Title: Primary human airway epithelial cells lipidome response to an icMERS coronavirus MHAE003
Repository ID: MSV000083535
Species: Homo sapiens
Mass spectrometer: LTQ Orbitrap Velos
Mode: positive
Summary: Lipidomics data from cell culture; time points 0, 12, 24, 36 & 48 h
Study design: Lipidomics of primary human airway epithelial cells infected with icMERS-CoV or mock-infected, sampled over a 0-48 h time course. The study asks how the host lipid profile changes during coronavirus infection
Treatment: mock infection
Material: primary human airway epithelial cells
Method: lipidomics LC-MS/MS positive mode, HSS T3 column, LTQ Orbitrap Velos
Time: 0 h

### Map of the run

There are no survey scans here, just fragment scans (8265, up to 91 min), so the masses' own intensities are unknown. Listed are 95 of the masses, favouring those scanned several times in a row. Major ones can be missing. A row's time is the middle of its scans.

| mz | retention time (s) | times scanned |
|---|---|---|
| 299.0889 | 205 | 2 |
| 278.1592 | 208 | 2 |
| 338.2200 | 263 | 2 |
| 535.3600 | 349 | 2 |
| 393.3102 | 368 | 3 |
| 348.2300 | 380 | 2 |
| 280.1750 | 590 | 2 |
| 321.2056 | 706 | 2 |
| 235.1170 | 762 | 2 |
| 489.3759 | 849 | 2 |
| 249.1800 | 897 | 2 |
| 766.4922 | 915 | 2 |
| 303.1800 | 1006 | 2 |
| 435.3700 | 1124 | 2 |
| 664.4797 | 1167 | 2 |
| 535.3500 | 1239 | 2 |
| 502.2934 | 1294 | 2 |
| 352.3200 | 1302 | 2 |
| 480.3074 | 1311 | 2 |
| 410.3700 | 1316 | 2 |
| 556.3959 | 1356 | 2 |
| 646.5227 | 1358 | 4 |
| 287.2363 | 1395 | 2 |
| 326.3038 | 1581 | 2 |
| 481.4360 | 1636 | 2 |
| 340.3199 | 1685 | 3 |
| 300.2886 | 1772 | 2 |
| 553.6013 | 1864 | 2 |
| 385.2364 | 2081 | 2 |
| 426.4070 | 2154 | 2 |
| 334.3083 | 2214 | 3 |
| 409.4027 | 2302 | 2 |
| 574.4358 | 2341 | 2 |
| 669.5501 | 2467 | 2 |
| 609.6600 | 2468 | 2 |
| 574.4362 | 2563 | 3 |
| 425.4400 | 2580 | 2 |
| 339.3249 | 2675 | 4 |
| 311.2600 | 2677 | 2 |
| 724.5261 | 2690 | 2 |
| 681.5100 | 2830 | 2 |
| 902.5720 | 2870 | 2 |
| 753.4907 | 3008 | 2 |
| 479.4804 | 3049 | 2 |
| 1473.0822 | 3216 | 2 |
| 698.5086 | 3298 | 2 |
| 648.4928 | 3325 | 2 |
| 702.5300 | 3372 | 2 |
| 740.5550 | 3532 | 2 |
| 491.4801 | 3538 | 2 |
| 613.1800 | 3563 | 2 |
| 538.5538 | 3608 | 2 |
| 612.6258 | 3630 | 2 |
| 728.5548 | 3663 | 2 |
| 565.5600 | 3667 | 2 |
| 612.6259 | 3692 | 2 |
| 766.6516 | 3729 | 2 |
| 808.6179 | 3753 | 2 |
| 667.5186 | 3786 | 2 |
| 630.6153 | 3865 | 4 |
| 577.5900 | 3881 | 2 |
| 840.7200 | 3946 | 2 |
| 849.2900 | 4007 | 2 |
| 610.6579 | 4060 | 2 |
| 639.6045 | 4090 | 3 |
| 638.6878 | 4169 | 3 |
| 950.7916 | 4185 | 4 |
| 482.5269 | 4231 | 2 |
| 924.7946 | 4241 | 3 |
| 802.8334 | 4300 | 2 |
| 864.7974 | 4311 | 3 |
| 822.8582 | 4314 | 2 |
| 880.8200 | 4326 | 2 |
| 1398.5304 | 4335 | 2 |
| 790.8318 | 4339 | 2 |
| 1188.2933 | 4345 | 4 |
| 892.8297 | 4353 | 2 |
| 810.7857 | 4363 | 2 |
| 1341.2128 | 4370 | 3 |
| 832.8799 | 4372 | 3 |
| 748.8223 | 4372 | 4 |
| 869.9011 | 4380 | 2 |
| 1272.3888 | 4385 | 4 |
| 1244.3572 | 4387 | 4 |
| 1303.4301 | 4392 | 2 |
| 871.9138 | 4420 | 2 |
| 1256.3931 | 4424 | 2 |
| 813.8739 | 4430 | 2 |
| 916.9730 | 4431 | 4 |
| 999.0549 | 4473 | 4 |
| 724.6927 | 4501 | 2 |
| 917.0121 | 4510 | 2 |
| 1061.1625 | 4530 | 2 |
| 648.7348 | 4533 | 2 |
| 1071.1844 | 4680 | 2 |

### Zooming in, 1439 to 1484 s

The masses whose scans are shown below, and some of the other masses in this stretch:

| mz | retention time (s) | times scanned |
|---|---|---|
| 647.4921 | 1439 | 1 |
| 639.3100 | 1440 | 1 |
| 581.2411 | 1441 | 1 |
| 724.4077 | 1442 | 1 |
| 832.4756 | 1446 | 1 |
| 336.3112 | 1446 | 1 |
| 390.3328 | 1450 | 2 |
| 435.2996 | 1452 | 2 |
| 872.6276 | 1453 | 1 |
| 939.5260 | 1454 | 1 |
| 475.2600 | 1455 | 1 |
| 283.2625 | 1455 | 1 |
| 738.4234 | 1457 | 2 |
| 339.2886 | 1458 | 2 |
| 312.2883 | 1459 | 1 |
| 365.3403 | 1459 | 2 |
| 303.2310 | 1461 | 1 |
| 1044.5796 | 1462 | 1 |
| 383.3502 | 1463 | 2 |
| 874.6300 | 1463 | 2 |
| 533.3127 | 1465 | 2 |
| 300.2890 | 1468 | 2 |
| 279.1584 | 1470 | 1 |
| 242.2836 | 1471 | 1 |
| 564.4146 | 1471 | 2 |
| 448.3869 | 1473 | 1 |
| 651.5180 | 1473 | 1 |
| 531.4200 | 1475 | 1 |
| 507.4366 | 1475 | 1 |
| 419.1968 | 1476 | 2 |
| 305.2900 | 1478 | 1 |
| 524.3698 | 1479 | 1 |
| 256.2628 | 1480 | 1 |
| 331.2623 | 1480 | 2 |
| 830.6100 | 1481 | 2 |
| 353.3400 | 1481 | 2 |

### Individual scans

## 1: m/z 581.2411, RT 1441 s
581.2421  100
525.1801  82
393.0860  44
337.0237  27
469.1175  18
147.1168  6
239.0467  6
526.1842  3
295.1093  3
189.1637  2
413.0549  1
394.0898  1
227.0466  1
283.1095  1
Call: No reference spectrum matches. No confident formula. Losses from the precursor: C4H8 to 525.1801. Small ions: 147.1168 C11H15+.

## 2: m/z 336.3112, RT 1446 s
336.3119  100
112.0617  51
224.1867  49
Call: [M+H]+ of C19H37N5; best candidate, uncertain: CC(C)(C)CC(C)(C)Nc1ncnc(NC(C)(C)CC(C)(C)C)n1. Likely class: Triazines.
Ranked candidates for C19H37N5 [M+H]+: CC(C)(C)CC(C)(C)Nc1ncnc(NC(C)(C)CC(C)(C)C)n1 51% | 2-N,4-N-bis(2-ethylhexyl)-1,3,5-triazine-2,4-diamine, CCCCC(CC)CNc1ncnc(NCC(CC)CCCC)n1 6% | CCC(C)(C)C(C)(C)Nc1ncnc(NC(C)(C)C(C)(C)CC)n1 3% | not listed 40%
Assigned peaks: 224.1867: C11H22N5+ | 336.3119: precursor

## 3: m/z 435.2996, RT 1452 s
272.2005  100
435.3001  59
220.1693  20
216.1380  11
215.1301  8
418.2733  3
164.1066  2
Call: Ion C28H39N2O2+, likely [M+H]+ of C28H38N2O2; structure open.
Assigned peaks: 216.1380: C14H18NO+ | 220.1693: C14H22NO+ | 272.2005: C18H26NO+ | 435.3001: precursor

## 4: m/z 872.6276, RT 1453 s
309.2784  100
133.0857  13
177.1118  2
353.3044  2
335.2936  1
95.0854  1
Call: Ion C44H90NO15+, likely [M+NH4]+ of C44H86O15; structure open.
Ranked candidates for C44H86O15 [M+NH4]+: CCCCCCCCC=CCCCCCCCC(=O)OCCOCCOCCOCCOCCOCCOCCOCCOCCOCCOCCOCCOCCO (in silico) 20% | not listed 80%
Assigned peaks: 133.0857: C6H13O3+ | 309.2784: C20H37O2+

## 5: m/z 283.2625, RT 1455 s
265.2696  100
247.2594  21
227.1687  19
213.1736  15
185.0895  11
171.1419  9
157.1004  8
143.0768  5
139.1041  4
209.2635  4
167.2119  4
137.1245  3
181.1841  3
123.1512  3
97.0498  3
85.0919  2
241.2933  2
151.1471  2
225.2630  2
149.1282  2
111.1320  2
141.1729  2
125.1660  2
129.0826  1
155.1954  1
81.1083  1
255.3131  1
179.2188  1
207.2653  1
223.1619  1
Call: Tentative composition C18H35O2+. This scan alone may not settle the call. Much of the strong signal is not assigned to this ion.

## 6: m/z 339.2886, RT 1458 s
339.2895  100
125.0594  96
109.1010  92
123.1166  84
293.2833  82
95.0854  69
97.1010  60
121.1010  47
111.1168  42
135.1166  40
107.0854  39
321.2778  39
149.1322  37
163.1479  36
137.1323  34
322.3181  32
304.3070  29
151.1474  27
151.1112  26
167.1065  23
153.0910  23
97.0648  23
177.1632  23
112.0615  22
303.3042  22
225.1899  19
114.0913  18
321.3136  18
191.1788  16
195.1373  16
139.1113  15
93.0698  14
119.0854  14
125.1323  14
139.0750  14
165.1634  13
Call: Ion C21H39O3+, likely [M+H]+ of C21H38O3; structure open.
Assigned peaks: 93.0698: C7H9+ | 95.0854: C7H11+ | 97.0648: C6H9O+ | 97.1010: C7H13+ | 107.0854: C8H11+ | 109.1010: C8H13+ | 111.1168: C8H15+ | 119.0854: C9H11+ | 121.1010: C9H13+ | 123.1166: C9H15+ | 125.0594: C7H9O2+ | 125.1323: C9H17+ | 135.1166: C10H15+ | 137.1323: C10H17+ | 139.0750: C8H11O2+ | 139.1113: C9H15O+ | 149.1322: C11H17+ | 151.1112: C10H15O+ | 151.1474: C11H19+ | 153.0910: C9H13O2+ | 163.1479: C12H19+ | 165.1634: C12H21+ | 167.1065: C10H15O2+ | 177.1632: C13H21+ | 191.1788: C14H23+ | 195.1373: C12H19O2+ | 293.2833: C20H37O+ loss of CH2O2 | 321.2778: C21H37O2+ loss of H2O | 339.2895: precursor

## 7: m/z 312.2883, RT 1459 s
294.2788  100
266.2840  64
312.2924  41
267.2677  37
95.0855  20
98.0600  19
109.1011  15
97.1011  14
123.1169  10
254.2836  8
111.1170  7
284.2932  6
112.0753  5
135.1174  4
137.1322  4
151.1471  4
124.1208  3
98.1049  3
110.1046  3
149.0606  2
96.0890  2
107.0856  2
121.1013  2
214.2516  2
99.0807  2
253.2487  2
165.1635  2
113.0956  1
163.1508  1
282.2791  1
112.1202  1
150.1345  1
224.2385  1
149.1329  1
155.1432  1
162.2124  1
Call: Ion C19H38NO2+, likely [M+H]+ of C19H37NO2; structure open.
Assigned peaks: 95.0855: C7H11+ | 97.1011: C7H13+ | 98.0600: C5H8NO+ | 109.1011: C8H13+ | 111.1170: C8H15+ | 112.0753: C6H10NO+ | 123.1169: C9H15+ | 135.1174: C10H15+ | 254.2836: C17H36N+ loss of C2H2O2 | 266.2840: C18H36N+ loss of CH2O2 | 267.2677: C18H35O+ loss of CH3NO | 284.2932: C18H38NO+ loss of CO | 294.2788: C19H36NO+ loss of H2O | 312.2924: precursor

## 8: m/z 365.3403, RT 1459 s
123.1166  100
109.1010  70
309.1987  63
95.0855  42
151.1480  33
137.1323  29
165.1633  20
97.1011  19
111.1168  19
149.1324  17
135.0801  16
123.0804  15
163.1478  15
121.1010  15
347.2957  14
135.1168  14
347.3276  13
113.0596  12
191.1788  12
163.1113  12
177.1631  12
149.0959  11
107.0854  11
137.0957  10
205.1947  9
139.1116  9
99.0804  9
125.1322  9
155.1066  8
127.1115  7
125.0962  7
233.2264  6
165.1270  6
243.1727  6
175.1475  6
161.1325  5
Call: Ion C24H45O2+, likely [M+H]+ of C24H44O2; structure open.
Assigned peaks: 95.0855: C7H11+ | 97.1011: C7H13+ | 99.0804: C6H11O+ | 107.0854: C8H11+ | 109.1010: C8H13+ | 111.1168: C8H15+ | 113.0596: C6H9O2+ | 121.1010: C9H13+ | 123.0804: C8H11O+ | 123.1166: C9H15+ | 125.0962: C8H13O+ | 125.1322: C9H17+ | 127.1115: C8H15O+ | 135.0801: C9H11O+ | 135.1168: C10H15+ | 137.0957: C9H13O+ | 137.1323: C10H17+ | 139.1116: C9H15O+ | 149.0959: C10H13O+ | 149.1324: C11H17+ | 151.1480: C11H19+ | 155.1066: C9H15O2+ | 161.1325: C12H17+ | 163.1113: C11H15O+ | 163.1478: C12H19+ | 165.1270: C11H17O+ | 165.1633: C12H21+ | 175.1475: C13H19+ | 177.1631: C13H21+ | 191.1788: C14H23+ | 205.1947: C15H25+ | 233.2264: C17H29+

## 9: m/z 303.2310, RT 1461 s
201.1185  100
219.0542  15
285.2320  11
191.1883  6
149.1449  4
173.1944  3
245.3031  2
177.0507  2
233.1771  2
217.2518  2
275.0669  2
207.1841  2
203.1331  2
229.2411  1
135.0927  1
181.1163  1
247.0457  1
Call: Tentative composition C20H31O2+. This scan alone may not settle the call. Much of the strong signal is not assigned to this ion.

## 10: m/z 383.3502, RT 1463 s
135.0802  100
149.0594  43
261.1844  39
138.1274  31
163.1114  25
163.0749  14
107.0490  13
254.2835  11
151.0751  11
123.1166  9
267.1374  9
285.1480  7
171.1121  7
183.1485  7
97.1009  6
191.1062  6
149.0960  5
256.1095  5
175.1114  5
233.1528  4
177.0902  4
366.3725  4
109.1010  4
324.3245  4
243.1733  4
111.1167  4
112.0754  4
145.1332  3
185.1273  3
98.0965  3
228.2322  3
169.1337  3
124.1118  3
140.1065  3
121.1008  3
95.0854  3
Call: The ion is C24H47O3+. Another ion of the same compound would help confirm this.

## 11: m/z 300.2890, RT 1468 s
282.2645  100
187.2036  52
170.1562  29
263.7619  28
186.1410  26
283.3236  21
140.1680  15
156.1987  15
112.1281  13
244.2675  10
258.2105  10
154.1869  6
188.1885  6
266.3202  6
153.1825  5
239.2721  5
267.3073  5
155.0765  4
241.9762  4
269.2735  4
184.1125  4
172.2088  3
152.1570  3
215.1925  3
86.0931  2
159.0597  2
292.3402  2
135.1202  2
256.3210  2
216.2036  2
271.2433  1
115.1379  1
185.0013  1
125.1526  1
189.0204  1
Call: Tentative composition C18H38NO2+. Much of the strong signal is not assigned to this ion.

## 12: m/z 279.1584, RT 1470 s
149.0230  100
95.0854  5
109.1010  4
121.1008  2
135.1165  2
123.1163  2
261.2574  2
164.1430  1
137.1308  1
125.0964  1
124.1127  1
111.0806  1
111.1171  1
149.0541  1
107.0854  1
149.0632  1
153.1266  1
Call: Tentative: Dibutyl phthalate (C16H22O4, [M+H]+), CCCCOC(=O)c1ccccc1C(=O)OCCCC, or a close isomer. (Benzene and substituted derivatives).
Assigned peaks: 95.0854: C7H11+ | 109.1010: C8H13+ | 121.1008: C9H13+ | 123.1163: C9H15+ | 125.0964: C8H13O+ | 135.1165: C10H15+ | 149.0230: C8H5O3+ | 153.1266: C10H17O+

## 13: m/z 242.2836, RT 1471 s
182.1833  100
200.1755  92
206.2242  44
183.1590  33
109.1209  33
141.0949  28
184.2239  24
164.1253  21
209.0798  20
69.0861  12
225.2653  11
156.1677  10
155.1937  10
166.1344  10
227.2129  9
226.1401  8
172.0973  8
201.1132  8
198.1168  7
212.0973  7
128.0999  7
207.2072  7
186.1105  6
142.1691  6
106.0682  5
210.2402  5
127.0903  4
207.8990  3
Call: Tentative composition C16H36N+. Much of the strong signal is not assigned to this ion.

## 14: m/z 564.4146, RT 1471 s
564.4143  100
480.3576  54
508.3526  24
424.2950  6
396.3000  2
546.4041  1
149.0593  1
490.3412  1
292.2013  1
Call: Tentative composition C35H54N3O3+.
Assigned peaks: 424.2950: C26H38N3O2+ | 480.3576: C30H46N3O2+ loss of C5H8O | 508.3526: C31H46N3O3+ loss of C4H8 | 564.4143: precursor

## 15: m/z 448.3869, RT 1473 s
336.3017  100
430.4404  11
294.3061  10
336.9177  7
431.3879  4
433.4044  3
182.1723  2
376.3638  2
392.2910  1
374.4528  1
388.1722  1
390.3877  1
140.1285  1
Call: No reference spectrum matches. Ranked ion formulas (unconfirmed): C27H50N3O2+ 0.10.

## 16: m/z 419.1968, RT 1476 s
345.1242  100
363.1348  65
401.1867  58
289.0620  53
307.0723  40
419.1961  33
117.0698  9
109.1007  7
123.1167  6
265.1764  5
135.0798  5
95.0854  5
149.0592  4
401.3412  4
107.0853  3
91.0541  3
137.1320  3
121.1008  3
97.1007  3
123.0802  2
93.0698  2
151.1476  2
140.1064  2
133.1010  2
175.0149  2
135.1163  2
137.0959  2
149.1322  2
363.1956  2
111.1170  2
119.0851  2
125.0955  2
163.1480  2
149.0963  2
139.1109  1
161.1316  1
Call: Tentative composition C23H32O5P+.
Assigned peaks: 95.0854: C7H11+ | 109.1007: C8H13+ | 117.0698: C9H9+ | 123.1167: C9H15+ | 135.0798: C9H11O+ | 289.0620: C15H14O4P+ | 307.0723: C15H16O5P+ | 345.1242: C19H22O4P+ loss of C4H10O | 363.1348: C19H24O5P+ loss of C4H8 | 401.1867: C23H30O4P+ loss of H2O | 419.1961: precursor

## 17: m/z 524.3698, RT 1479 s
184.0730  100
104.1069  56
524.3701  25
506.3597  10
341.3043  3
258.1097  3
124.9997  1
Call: [M+H]+ of LPC 18:0, C26H54NO7P (rule-based lipid annotation).
Assigned peaks: 104.1069: C5H14NO+ | 184.0730: C5H15NO4P+ | 506.3597: C26H53NO6P+ loss of H2O | 524.3701: precursor

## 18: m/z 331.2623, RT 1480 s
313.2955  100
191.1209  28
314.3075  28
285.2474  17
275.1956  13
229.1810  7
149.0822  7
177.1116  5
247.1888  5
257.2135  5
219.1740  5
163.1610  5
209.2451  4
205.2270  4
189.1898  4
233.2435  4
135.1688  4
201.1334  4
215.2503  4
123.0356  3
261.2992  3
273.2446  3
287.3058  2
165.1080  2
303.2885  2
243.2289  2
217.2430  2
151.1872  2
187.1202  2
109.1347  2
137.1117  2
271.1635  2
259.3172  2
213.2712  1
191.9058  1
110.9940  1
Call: Tentative composition C22H35O2+. This scan alone may not settle the call. Much of the strong signal is not assigned to this ion.

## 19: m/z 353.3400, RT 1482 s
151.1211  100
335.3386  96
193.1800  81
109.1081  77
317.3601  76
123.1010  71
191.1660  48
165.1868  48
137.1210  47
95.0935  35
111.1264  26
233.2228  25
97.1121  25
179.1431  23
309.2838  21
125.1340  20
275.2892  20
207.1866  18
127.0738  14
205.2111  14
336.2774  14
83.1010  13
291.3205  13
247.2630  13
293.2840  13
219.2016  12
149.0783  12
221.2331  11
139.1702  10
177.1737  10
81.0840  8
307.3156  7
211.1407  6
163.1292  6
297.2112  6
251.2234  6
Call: The ion is C23H45O2+. This scan alone may not settle the call. Much of the strong signal is not assigned to this ion.

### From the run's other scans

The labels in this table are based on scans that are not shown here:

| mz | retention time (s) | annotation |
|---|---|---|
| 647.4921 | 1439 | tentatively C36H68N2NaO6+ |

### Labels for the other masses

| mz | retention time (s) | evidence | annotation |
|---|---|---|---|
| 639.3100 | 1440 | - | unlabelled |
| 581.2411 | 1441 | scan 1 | unlabelled |
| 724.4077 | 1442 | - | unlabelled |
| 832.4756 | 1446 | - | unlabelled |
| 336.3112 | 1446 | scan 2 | tentatively CC(C)(C)CC(C)(C)Nc1ncnc(NC(C)(C)CC(C)(C)C)n1, C19H37N5 [M+H]+, usually a lab contaminant |
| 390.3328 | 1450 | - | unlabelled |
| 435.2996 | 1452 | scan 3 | probably C28H38N2O2 [M+H]+ |
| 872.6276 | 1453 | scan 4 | probably C44H86O15 [M+NH4]+ |
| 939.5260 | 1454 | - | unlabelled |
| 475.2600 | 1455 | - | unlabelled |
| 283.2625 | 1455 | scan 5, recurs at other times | tentatively C18H35O2+ (the spectrum may be mixed) (perhaps background, or a peak's tail) |
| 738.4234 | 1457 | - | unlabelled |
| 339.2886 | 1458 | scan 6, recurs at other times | probably C21H38O3 [M+H]+ (perhaps background, or a peak's tail) |
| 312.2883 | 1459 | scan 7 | probably C19H37NO2 [M+H]+ |
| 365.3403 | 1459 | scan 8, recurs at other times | probably C24H44O2 [M+H]+ (perhaps background, or a peak's tail) |
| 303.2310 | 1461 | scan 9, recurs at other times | tentatively C20H31O2+ (the spectrum may be mixed) (perhaps background, or a peak's tail) |
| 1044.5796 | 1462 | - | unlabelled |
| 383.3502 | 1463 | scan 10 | probably C24H47O3+ |
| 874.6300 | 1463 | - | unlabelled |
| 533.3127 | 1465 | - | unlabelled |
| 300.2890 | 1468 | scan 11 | tentatively C18H38NO2+ (the spectrum may be mixed) |
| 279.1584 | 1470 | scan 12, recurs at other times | tentatively Dibutyl phthalate or an isomer, C16H22O4 [M+H]+, usually a lab contaminant (perhaps background, or a peak's tail) |
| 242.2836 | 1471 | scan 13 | tentatively C16H36N+ (the spectrum may be mixed) |
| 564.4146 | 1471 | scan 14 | tentatively C35H54N3O3+ |
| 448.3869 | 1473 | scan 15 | unlabelled |
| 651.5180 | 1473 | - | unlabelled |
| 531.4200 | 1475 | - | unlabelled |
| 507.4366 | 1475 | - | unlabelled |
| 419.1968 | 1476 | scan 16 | tentatively C23H32O5P+ |
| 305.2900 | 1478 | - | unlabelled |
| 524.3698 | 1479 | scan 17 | LPC 18:0, C26H54NO7P [M+H]+ |
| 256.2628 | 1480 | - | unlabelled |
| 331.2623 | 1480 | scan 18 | tentatively C22H35O2+ (the spectrum may be mixed) |
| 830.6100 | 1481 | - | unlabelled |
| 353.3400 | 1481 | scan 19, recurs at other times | probably C23H45O2+ (the spectrum may be mixed) (perhaps background, or a peak's tail) |